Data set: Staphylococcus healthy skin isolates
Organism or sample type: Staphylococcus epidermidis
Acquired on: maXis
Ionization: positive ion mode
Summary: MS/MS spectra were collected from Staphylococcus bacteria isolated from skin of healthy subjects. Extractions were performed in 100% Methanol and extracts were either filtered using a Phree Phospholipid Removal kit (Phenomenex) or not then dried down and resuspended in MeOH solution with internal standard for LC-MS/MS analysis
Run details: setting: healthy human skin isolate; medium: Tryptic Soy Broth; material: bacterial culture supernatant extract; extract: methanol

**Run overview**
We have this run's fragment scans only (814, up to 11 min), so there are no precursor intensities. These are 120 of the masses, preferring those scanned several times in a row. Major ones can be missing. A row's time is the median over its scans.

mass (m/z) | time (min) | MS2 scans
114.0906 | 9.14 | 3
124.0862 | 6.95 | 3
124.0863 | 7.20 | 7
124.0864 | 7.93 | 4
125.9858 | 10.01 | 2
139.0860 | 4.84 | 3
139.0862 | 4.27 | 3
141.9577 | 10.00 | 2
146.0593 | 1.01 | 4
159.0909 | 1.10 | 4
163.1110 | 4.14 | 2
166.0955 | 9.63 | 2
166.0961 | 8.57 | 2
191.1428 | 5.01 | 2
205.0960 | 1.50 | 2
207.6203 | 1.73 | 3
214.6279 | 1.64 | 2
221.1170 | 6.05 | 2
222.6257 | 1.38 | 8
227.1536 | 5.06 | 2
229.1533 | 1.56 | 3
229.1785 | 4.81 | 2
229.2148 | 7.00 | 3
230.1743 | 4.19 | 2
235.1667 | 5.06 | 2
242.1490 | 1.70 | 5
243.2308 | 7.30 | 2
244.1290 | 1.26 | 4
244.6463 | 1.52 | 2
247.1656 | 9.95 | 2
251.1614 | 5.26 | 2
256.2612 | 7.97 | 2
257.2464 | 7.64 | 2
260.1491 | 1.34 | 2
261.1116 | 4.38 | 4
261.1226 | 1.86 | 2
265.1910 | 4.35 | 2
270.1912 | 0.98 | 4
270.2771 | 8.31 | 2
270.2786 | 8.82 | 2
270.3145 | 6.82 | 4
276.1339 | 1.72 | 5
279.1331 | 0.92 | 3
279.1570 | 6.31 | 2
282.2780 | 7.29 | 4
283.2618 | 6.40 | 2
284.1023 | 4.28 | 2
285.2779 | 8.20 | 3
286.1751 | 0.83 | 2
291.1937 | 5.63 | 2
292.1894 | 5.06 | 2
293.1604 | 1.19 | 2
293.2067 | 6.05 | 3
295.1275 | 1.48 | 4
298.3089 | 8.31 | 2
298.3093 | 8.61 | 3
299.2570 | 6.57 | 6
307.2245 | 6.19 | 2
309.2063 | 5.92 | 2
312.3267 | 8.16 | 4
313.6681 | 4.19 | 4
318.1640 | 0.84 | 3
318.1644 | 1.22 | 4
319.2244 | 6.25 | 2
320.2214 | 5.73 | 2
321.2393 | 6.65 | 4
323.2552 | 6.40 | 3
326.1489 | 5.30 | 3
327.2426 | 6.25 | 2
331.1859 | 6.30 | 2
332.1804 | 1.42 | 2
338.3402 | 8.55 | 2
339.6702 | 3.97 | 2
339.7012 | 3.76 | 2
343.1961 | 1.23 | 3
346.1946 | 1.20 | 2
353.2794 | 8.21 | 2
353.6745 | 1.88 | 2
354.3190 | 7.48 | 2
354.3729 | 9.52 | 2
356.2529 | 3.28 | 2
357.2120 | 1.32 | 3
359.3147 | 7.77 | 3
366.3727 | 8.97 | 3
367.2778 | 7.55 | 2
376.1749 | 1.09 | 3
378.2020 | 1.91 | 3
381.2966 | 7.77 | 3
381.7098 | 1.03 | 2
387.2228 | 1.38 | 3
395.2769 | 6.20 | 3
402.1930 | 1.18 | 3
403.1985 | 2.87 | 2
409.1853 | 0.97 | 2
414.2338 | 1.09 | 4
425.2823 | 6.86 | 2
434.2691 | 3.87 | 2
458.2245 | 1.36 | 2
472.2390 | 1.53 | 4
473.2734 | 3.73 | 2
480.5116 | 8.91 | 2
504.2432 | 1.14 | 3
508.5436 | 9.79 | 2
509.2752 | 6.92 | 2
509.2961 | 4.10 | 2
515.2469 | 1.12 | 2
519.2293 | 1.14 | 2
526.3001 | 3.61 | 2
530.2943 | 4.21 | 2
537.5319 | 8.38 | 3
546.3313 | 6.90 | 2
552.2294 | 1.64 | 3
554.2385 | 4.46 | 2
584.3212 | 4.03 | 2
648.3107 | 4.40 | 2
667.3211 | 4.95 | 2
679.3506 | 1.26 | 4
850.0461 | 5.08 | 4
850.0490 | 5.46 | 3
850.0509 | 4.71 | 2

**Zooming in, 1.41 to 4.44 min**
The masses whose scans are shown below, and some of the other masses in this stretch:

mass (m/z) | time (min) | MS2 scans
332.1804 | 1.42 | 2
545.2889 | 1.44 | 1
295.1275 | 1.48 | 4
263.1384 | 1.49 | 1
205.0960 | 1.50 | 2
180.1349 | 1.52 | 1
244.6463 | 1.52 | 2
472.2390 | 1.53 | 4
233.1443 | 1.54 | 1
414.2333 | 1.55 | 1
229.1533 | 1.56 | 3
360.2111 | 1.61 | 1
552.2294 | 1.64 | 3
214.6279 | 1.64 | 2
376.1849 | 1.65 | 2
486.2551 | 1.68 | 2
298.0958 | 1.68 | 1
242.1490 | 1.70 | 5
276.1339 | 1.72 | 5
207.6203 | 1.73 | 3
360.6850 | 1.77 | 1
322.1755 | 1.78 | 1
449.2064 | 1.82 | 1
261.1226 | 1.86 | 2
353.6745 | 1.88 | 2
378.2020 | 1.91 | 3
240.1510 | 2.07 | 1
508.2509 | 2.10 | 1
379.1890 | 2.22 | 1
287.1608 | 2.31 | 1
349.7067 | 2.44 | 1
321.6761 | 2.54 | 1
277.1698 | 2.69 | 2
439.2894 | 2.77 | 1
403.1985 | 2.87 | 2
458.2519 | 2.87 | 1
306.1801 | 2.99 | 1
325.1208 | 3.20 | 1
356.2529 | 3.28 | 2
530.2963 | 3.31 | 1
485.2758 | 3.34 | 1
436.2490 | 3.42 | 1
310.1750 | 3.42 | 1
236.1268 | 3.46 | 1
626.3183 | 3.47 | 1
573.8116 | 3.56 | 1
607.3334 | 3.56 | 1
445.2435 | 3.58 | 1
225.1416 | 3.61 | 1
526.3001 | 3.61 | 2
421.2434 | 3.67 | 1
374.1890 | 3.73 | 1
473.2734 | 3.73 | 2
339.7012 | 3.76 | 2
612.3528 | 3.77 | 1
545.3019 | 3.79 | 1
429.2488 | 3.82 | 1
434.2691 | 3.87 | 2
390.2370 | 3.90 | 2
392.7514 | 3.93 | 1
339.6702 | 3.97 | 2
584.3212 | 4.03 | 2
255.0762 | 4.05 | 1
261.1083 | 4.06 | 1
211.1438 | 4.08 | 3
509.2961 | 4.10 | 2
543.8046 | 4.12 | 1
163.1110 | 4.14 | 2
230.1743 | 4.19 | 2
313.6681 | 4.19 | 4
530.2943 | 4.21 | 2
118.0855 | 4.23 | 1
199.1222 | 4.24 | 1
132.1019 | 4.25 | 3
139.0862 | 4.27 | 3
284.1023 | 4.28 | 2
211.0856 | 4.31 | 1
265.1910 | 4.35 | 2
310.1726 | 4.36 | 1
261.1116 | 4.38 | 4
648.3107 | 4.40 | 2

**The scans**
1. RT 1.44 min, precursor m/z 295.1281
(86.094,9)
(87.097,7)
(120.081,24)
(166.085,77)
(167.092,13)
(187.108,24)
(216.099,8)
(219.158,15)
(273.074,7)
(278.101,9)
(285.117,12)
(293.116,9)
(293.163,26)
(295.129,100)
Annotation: [M+H]+ of C14H18N2O5; best candidate, uncertain: Glutamylphenylalanine, NC(CCC(=O)NC(Cc1ccccc1)C(=O)O)C(=O)O. Likely class: Carboxylic acids and derivatives.
Ranked candidates for C14H18N2O5 [M+H]+: Glutamylphenylalanine, NC(CCC(=O)NC(Cc1ccccc1)C(=O)O)C(=O)O: 0.58; 4-amino-4-[(1-carboxy-2-phenylethyl)carbamoyl]butanoic acid, NC(CCC(=O)O)C(=O)NC(Cc1ccccc1)C(=O)O: 0.06; CC(=O)NC(CO)C(=O)NC(Cc1ccccc1)C(=O)O: 0.05; not listed: 0.31
Fragment ions: 295.129: C14H19N2O5+ precursor; 278.101: C14H16NO5+ loss of NH3; 187.108: C8H15N2O3+; 167.092: C6H15O5+; 166.085: C9H12NO2+; 120.081: C8H10N+

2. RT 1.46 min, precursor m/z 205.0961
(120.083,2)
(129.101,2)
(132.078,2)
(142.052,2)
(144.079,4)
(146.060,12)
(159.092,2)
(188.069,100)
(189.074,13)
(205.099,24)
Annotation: [M+H]+ of C11H12N2O2, probably Tryptophan, NC(Cc1c[nH]c2ccccc12)C(=O)O. Likely class: Indoles and derivatives.
Ranked candidates for C11H12N2O2 [M+H]+: Tryptophan, NC(Cc1c[nH]c2ccccc12)C(=O)O: 0.82; not listed: 0.18
Fragment ions: 205.099: C11H13N2O2+ precursor; 188.069: C11H10NO2+ loss of NH3; 146.060: C9H8NO+ loss of C2H5NO; 144.079: C10H10N+ loss of CH3NO2

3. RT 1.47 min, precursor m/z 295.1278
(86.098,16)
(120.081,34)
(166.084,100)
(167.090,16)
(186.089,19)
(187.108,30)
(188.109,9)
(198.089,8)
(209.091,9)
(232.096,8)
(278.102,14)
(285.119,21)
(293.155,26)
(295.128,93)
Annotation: [M+H]+ of C14H18N2O5; best candidate, uncertain: Glutamylphenylalanine, NC(CCC(=O)NC(Cc1ccccc1)C(=O)O)C(=O)O. Likely class: Carboxylic acids and derivatives.
Ranked candidates for C14H18N2O5 [M+H]+: Glutamylphenylalanine, NC(CCC(=O)NC(Cc1ccccc1)C(=O)O)C(=O)O: 0.58; not listed: 0.42
Fragment ions: 295.128: C14H19N2O5+ precursor; 278.102: C14H16NO5+ loss of NH3; 232.096: C13H14NO3+ loss of CH5NO2; 209.091: C10H13N2O3+ loss of C4H6O2; 187.108: C8H15N2O3+; 166.084: C9H12NO2+; 120.081: C8H10N+; 86.098: C5H12N+

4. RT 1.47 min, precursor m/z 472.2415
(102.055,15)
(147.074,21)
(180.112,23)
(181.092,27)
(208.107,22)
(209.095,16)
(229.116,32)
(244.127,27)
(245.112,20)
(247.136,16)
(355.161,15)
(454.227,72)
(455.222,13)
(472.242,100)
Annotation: Ion C20H34N5O8+, likely [M+H]+ of C20H33N5O8; structure open. A better scan would help confirm this.
Fragment ions: 472.242: C20H34N5O8+ precursor; 454.227: C20H32N5O7+ loss of H2O; 355.161: C15H23N4O6+; 209.095: C15H13O+; 208.107: C10H14N3O2+; 181.092: C4H13N4O4+; 180.112: C9H14N3O+; 102.055: C4H8NO2+

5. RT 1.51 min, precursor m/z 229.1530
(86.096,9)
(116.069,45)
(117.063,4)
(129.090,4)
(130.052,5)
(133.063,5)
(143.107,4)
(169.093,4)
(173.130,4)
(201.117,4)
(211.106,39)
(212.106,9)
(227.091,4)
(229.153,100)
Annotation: Ion C11H21N2O3+, likely [M+H]+ of C11H20N2O3; structure open. Likely class: Carboxylic acids and derivatives.
Fragment ions: 229.153: C11H21N2O3+ precursor; 173.130: C8H17N2O2+ loss of C3H4O; 143.107: C8H15O2+ loss of C3H6N2O; 133.063: C9H9O+; 129.090: C7H13O2+; 116.069: C5H10NO2+; 86.096: C5H12N+

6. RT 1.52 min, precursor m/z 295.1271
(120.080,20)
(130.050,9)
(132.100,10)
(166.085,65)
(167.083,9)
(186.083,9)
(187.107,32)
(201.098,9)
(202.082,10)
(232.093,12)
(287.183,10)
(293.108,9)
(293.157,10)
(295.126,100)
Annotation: [M+H]+ of C14H18N2O5; best candidate, uncertain: Glutamylphenylalanine, NC(CCC(=O)NC(Cc1ccccc1)C(=O)O)C(=O)O. Likely class: Carboxylic acids and derivatives.
Ranked candidates for C14H18N2O5 [M+H]+: Glutamylphenylalanine, NC(CCC(=O)NC(Cc1ccccc1)C(=O)O)C(=O)O: 0.58; not listed: 0.42
Fragment ions: 295.126: C14H19N2O5+ precursor; 187.107: C8H15N2O3+; 167.083: C8H11N2O2+; 166.085: C9H12NO2+; 132.100: C6H14NO2+; 130.050: C5H8NO3+; 120.080: C8H10N+

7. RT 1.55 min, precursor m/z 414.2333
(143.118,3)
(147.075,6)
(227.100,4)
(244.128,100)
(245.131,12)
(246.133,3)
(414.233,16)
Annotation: Ion C18H32N5O6+, likely [M+H]+ of C18H31N5O6; structure open. Likely class: Polypeptides.
Ranked candidates for C18H31N5O6 [M+H]+: CC(N)C(=O)NC(C(=O)N1CCCC1C(=O)NC(CCC(N)=O)C(=O)O)C(C)C (in silico): 0.06; CCC(C)C(NC(=O)CN)C(=O)N1CCCC1C(=O)NC(CCC(N)=O)C(=O)O (in silico): 0.06; CC(C)CC(NC(=O)CN)C(=O)N1CCCC1C(=O)NC(CCC(N)=O)C(=O)O (in silico): 0.04; not listed: 0.84

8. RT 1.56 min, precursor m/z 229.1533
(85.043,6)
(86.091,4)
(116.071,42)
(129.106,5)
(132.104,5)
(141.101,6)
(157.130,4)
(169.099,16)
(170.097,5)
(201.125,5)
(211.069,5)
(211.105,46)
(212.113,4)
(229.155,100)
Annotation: Composition C11H21N2O3+; not identified further. Possibly formed in the source.

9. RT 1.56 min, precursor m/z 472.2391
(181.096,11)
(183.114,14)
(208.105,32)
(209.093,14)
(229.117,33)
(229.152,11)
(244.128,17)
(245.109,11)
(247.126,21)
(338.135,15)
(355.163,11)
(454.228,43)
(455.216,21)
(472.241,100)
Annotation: Ion C20H34N5O8+, likely [M+H]+ of C20H33N5O8; structure open.
Fragment ions: 472.241: C20H34N5O8+ precursor; 455.216: C20H31N4O8+ loss of NH3; 454.228: C20H32N5O7+ loss of H2O; 355.163: C15H23N4O6+; 338.135: C15H20N3O6+; 247.126: C10H19N2O5+; 244.128: C10H18N3O4+; 229.152: C11H21N2O3+; 229.117: C10H17N2O4+; 209.093: C10H13N2O3+; 183.114: C9H15N2O2+

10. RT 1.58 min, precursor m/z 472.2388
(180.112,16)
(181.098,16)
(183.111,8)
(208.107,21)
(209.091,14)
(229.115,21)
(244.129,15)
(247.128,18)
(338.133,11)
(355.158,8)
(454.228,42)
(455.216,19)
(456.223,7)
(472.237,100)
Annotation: Ion C20H34N5O8+, likely [M+H]+ of C20H33N5O8; structure open.
Fragment ions: 472.237: C20H34N5O8+ precursor; 455.216: C20H31N4O8+ loss of NH3; 454.228: C20H32N5O7+ loss of H2O; 355.158: C15H23N4O6+; 247.128: C10H19N2O5+; 244.129: C10H18N3O4+; 229.115: C5H17N4O6+; 209.091: C10H13N2O3+; 208.107: C10H14N3O2+; 181.098: C9H13N2O2+; 180.112: C9H14N3O+

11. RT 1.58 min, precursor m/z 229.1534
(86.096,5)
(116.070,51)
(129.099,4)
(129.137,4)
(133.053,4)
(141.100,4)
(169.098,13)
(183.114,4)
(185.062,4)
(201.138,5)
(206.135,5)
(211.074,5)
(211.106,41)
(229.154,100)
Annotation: Ion C11H21N2O3+, likely [M+H]+ of C11H20N2O3; structure open. Likely class: Carboxylic acids and derivatives. A better scan would help confirm this.
Fragment ions: 229.154: C11H21N2O3+ precursor; 183.114: C9H15N2O2+ loss of C2H6O; 169.098: C8H13N2O2+ loss of C3H8O; 129.137: C7H17N2+; 116.070: C5H10NO2+; 86.096: C5H12N+

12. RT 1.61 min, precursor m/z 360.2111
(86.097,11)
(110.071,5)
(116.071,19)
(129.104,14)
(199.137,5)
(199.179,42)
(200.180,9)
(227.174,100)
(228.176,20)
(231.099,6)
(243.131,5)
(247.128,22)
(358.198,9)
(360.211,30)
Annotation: Ion C16H30N3O6+, likely [M+H]+ of C16H29N3O6; structure open.
Ranked candidates for C16H29N3O6 [M+H]+: Leu-Leu-Asp, CC(C)CC(N)C(=O)NC(CC(C)C)C(=O)NC(CC(=O)O)C(=O)O: 0.11; Ile-Ile-Asp, CCC(C)C(N)C(=O)NC(C(=O)NC(CC(=O)O)C(=O)O)C(C)CC: 0.10; Leu-Ile-Asp, CCC(C)C(NC(=O)C(N)CC(C)C)C(=O)NC(CC(=O)O)C(=O)O: 0.10; Ile-Leu-Asp, CCC(C)C(N)C(=O)NC(CC(C)C)C(=O)NC(CC(=O)O)C(=O)O: 0.10; not listed: 0.59
Fragment ions: 360.211: C16H30N3O6+ precursor; 247.128: C10H19N2O5+; 243.131: C11H19N2O4+; 227.174: C12H23N2O2+; 199.179: C11H23N2O+; 116.071: C5H10NO2+; 110.071: C5H8N3+; 86.097: C5H12N+

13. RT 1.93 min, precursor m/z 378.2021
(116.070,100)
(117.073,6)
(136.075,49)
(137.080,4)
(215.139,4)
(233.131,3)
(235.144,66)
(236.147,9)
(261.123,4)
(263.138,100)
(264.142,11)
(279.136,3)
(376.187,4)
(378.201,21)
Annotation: Tentatively Val-Tyr-Pro, CC(C)C(N)C(=O)NC(Cc1ccc(O)cc1)C(=O)N1CCCC1C(=O)O or a related isomer (C19H27N3O5, [M+H]+). Likely class: Carboxylic acids and derivatives.
Ranked candidates for C19H27N3O5 [M+H]+: Val-Tyr-Pro, CC(C)C(N)C(=O)NC(Cc1ccc(O)cc1)C(=O)N1CCCC1C(=O)O: 0.13; Tyr-Val-Pro, CC(C)C(NC(=O)C(N)Cc1ccc(O)cc1)C(=O)N1CCCC1C(=O)O: 0.04; not listed: 0.83
Fragment ions: 378.201: C19H28N3O5+ precursor; 263.138: C14H19N2O3+; 261.123: C14H17N2O3+; 235.144: C13H19N2O2+; 215.139: C10H19N2O3+; 136.075: C8H10NO+; 116.070: C5H10NO2+

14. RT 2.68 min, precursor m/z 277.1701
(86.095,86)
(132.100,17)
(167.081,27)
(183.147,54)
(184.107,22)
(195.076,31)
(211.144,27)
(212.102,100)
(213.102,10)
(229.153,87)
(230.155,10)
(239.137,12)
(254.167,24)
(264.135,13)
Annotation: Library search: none. No formula scored well. By mass alone: 86.095 C5H12N+. Often a marker: 86.095 (leucine or isoleucine immonium); isomers are possible.

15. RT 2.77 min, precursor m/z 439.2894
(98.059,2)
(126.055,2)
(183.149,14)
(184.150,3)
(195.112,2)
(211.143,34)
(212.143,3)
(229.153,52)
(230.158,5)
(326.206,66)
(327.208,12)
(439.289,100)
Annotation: Ion C22H39N4O5+, likely [M+H]+ of C22H38N4O5; structure open. Likely class: Polypeptides.
Ranked candidates for C22H38N4O5 [M+H]+: CC(C)CC(N)C(=O)N1CCCC1C(=O)N1CCCC1C(=O)NC(CC(C)C)C(=O)O: 0.09; CCC(C)C(N)C(=O)N1CCCC1C(=O)N1CCCC1C(=O)NC(CC(C)C)C(=O)O (in silico): 0.07; CCC(C)C(NC(=O)C1CCCN1C(=O)C1CCCN1C(=O)C(N)CC(C)C)C(=O)O (in silico): 0.04; CCC(C)C(N)C(=O)N1CCCC1C(=O)N1CCCC1C(=O)NC(C(=O)O)C(C)CC (in silico): 0.04; not listed: 0.76
Fragment ions: 439.289: C22H39N4O5+ precursor; 326.206: C16H28N3O4+; 229.153: C11H21N2O3+; 211.143: C11H19N2O2+; 183.149: C10H19N2O+

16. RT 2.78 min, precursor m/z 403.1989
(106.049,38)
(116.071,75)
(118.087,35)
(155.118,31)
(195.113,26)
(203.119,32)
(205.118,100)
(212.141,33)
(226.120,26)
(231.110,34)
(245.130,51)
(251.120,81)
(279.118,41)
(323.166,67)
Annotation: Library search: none. No formula scored well. By mass alone: 118.087 C5H12NO2+, 116.071 C5H10NO2+, 106.049 C3H8NO3+.

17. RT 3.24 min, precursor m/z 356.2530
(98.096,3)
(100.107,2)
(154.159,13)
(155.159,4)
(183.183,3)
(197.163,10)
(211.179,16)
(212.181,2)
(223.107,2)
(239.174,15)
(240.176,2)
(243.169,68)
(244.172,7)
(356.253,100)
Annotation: Ion C18H34N3O4+, likely [M+H]+ of C18H33N3O4; structure open. Likely class: Carboxylic acids and derivatives. A better scan would help confirm this.
Fragment ions: 356.253: C18H34N3O4+ precursor; 243.169: C12H23N2O3+; 239.174: C13H23N2O2+; 211.179: C12H23N2O+; 197.163: C11H21N2O+; 154.159: C10H20N+; 98.096: C6H12N+

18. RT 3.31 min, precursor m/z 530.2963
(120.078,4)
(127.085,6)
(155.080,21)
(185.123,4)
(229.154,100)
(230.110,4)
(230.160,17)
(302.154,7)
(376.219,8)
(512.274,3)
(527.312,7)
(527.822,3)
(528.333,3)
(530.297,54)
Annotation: Ion C27H40N5O6+, likely [M+H]+ of C27H39N5O6; structure open. Likely class: Polypeptides.
Ranked candidates for C27H39N5O6 [M+H]+: CCC(C)C(NC(=O)C1CCCN1C(=O)C(Cc1ccccc1)NC(=O)C1CCCN1C(=O)CN)C(=O)O: 0.45; CC(C)CC(NC(=O)C1CCCN1C(=O)C(Cc1ccccc1)NC(=O)C1CCCN1C(=O)CN)C(=O)O: 0.14; not listed: 0.41
Fragment ions: 530.297: C27H40N5O6+ precursor; 229.154: C11H21N2O3+; 127.085: C6H11N2O+

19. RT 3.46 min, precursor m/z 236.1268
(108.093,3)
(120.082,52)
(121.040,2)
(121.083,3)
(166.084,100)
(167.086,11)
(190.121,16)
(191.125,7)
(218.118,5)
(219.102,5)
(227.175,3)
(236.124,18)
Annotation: Ion formula probably C13H18NO3+. Likely class: Carboxylic acids and derivatives.
Ranked candidates for C13H17NO3 [M+H]+: 2-(2-methylpropanoylamino)-3-phenylpropanoic acid, CC(C)C(=O)NC(Cc1ccccc1)C(=O)O: 0.29; Phe-C4:0, CCCC(=O)NC(Cc1ccccc1)C(=O)O: 0.16; not listed: 0.55
Fragment ions: 219.102: C13H15O3+ loss of NH3; 218.118: C13H16NO2+ loss of H2O; 190.121: C12H16NO+ loss of CH2O2; 166.084: C9H12NO2+ loss of C4H6O; 120.082: C8H10N+

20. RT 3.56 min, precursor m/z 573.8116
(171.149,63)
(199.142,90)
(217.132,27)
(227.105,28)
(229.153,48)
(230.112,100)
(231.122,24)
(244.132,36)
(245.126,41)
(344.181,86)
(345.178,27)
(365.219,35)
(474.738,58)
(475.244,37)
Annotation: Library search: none. No formula scored well.

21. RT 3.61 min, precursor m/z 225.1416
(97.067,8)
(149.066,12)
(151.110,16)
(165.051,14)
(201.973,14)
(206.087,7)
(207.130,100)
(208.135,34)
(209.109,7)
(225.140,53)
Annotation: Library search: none. No formula scored well. Losses from the precursor: H2O to 207.130.

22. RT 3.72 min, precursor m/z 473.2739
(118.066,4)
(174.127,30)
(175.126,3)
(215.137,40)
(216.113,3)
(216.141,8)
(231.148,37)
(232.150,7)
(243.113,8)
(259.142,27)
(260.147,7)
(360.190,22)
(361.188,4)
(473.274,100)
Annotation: Ion formula probably C25H37N4O5+.
Fragment ions: 473.274: C25H37N4O5+ precursor; 360.190: C19H26N3O4+; 243.113: C14H15N2O2+; 231.148: C14H19N2O+; 216.113: C12H14N3O+; 215.137: C10H19N2O3+; 174.127: C12H16N+; 118.066: C8H8N+

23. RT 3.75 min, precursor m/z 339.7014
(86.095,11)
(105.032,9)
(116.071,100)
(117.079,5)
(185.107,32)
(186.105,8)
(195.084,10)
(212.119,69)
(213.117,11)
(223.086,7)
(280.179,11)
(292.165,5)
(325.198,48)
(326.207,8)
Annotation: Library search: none. No formula scored well. By mass alone: 116.071 C5H10NO2+, 86.095 C5H12N+.

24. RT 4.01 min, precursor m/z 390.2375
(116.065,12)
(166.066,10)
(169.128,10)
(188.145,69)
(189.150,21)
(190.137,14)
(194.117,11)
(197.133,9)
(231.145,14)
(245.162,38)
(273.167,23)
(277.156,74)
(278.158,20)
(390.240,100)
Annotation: Ion formula probably C21H32N3O4+. A better scan would help confirm this.
Fragment ions: 390.240: C21H32N3O4+ precursor; 197.133: C15H17+; 194.117: C11H16NO2+; 188.145: C13H18N+; 166.066: C12H8N+

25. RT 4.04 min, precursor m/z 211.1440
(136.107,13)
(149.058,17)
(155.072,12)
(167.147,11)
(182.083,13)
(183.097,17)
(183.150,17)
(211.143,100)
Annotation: Composition C11H19N2O2+; not identified further. A better scan would help confirm this.

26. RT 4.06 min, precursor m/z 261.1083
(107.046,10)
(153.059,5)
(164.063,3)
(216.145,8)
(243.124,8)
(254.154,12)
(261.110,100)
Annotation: Ion formula probably C15H17O4+. A better scan would help confirm this.

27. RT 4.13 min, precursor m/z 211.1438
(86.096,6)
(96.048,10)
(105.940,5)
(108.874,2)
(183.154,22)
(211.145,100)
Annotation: Ion formula probably C11H19N2O2+.

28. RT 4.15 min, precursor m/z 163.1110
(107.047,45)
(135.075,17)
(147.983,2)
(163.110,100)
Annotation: Composition C11H15O+; not identified further. A better scan would help confirm this.
Fragment ions: 163.110: C11H15O+ precursor; 107.047: C7H7O+ loss of C4H8

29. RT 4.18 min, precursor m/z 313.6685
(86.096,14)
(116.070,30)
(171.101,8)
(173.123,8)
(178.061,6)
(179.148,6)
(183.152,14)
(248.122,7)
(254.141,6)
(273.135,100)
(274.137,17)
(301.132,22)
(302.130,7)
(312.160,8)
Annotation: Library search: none. No formula scored well. By mass alone: 86.096 C5H12N+.

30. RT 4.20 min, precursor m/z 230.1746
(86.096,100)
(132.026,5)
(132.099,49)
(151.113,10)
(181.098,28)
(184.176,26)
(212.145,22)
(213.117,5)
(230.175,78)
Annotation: Composition C12H24NO3+; not identified further. A better scan would help confirm this.

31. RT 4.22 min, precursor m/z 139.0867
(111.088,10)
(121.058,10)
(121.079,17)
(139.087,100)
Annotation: Composition C7H11N2O+; not identified further. A better scan would help confirm this.

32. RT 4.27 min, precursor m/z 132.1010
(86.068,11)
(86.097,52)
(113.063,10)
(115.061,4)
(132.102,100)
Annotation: Ion formula probably C6H14NO2+.
Fragment ions: 132.102: C6H14NO2+ precursor; 86.097: C5H12N+ loss of CH2O2

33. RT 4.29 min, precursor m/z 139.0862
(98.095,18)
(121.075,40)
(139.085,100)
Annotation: Ion C7H11N2O+, likely [M+H]+ of C7H10N2O; structure open. A better scan would help confirm this.
Fragment ions: 139.085: C7H11N2O+ precursor; 121.075: C7H9N2+ loss of H2O

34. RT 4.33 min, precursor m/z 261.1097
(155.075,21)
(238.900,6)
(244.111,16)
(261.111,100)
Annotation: Ion formula probably C15H17O4+. A better scan would help confirm this.

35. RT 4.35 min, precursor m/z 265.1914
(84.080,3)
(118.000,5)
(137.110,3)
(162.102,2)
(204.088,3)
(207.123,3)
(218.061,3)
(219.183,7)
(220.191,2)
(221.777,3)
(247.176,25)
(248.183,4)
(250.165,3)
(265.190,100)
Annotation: Ion formula probably C15H25N2O2+.

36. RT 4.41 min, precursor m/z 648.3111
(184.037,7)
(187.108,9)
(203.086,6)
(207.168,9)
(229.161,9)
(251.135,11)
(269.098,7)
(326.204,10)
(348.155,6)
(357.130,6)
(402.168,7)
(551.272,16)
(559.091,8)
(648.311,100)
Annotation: Ion C31H43N7NaO7+, likely [M+Na]+ of C31H43N7O7; structure open. Another ion of the same compound would help confirm this.
Fragment ions: 648.311: C31H43N7NaO7+ precursor; 229.161: C8H22N4NaO2+

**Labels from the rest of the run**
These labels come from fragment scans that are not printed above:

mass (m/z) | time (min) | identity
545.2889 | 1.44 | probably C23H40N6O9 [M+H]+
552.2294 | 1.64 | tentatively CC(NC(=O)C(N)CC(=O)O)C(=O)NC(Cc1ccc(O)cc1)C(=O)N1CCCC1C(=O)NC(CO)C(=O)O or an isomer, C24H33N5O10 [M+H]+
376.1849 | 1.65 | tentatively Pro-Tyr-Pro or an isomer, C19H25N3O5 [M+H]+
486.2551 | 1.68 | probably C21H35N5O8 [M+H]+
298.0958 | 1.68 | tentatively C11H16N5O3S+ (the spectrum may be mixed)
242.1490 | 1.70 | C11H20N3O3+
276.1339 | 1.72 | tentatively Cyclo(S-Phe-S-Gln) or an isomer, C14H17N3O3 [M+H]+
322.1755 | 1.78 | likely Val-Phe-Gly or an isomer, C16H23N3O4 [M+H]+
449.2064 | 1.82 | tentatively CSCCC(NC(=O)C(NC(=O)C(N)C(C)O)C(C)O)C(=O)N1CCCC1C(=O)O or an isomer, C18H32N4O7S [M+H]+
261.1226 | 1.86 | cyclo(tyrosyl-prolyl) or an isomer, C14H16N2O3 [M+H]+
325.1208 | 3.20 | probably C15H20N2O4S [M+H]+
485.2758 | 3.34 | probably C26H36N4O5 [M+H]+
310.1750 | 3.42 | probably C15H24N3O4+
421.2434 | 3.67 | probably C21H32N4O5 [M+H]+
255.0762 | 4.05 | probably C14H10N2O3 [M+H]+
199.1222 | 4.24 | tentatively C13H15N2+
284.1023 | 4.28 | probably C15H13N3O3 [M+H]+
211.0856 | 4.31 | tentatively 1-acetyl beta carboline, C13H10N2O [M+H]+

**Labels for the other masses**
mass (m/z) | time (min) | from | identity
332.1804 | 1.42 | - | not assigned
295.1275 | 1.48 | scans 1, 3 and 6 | tentatively Glutamylphenylalanine, C14H18N2O5 [M+H]+
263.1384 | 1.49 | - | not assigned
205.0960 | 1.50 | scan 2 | likely Tryptophan, C11H12N2O2 [M+H]+
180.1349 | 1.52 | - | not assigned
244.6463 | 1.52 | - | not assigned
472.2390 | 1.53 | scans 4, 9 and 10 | probably C20H33N5O8 [M+H]+
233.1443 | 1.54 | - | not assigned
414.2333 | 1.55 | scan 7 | probably C18H31N5O6 [M+H]+
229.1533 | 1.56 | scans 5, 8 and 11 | probably C11H20N2O3 [M+H]+
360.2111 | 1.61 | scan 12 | probably C16H29N3O6 [M+H]+
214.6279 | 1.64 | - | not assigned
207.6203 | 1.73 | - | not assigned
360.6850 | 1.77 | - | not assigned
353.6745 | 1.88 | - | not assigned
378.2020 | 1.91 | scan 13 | tentatively Val-Tyr-Pro or an isomer, C19H27N3O5 [M+H]+
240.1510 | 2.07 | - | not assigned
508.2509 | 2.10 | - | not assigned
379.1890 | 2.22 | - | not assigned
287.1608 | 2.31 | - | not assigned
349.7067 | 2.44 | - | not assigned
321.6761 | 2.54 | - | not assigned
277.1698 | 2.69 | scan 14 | not assigned
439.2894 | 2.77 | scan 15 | probably C22H38N4O5 [M+H]+
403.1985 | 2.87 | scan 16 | not assigned
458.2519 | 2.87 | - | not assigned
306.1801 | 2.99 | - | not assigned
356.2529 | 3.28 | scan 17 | probably C18H33N3O4 [M+H]+
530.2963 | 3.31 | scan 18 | probably C27H39N5O6 [M+H]+
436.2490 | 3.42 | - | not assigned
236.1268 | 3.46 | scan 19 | tentatively C13H18NO3+
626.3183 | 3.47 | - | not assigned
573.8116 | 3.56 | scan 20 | not assigned
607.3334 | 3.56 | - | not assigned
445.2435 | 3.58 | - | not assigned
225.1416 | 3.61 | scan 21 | not assigned
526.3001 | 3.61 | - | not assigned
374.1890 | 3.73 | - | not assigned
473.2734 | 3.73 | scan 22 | tentatively C25H37N4O5+
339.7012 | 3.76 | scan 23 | not assigned
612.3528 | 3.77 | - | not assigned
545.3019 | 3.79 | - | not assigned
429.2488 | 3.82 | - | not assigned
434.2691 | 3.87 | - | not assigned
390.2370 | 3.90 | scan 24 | tentatively C21H32N3O4+
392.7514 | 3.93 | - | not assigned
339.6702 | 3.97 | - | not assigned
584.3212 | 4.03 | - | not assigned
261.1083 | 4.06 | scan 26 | tentatively C15H17O4+
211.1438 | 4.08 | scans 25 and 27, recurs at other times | probably C11H19N2O2+ (perhaps background, or a peak's tail)
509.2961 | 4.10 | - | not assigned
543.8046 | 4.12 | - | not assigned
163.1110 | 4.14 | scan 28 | probably C11H15O+
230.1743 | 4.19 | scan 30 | probably C12H24NO3+
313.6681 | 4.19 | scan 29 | not assigned
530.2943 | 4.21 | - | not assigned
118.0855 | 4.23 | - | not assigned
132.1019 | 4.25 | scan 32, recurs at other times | tentatively C6H14NO2+ (perhaps background, or a peak's tail)
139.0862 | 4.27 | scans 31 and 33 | probably C7H10N2O [M+H]+
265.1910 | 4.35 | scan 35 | tentatively C15H25N2O2+
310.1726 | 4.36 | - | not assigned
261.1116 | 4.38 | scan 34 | tentatively C15H17O4+
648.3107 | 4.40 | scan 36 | probably C31H43N7O7 [M+Na]+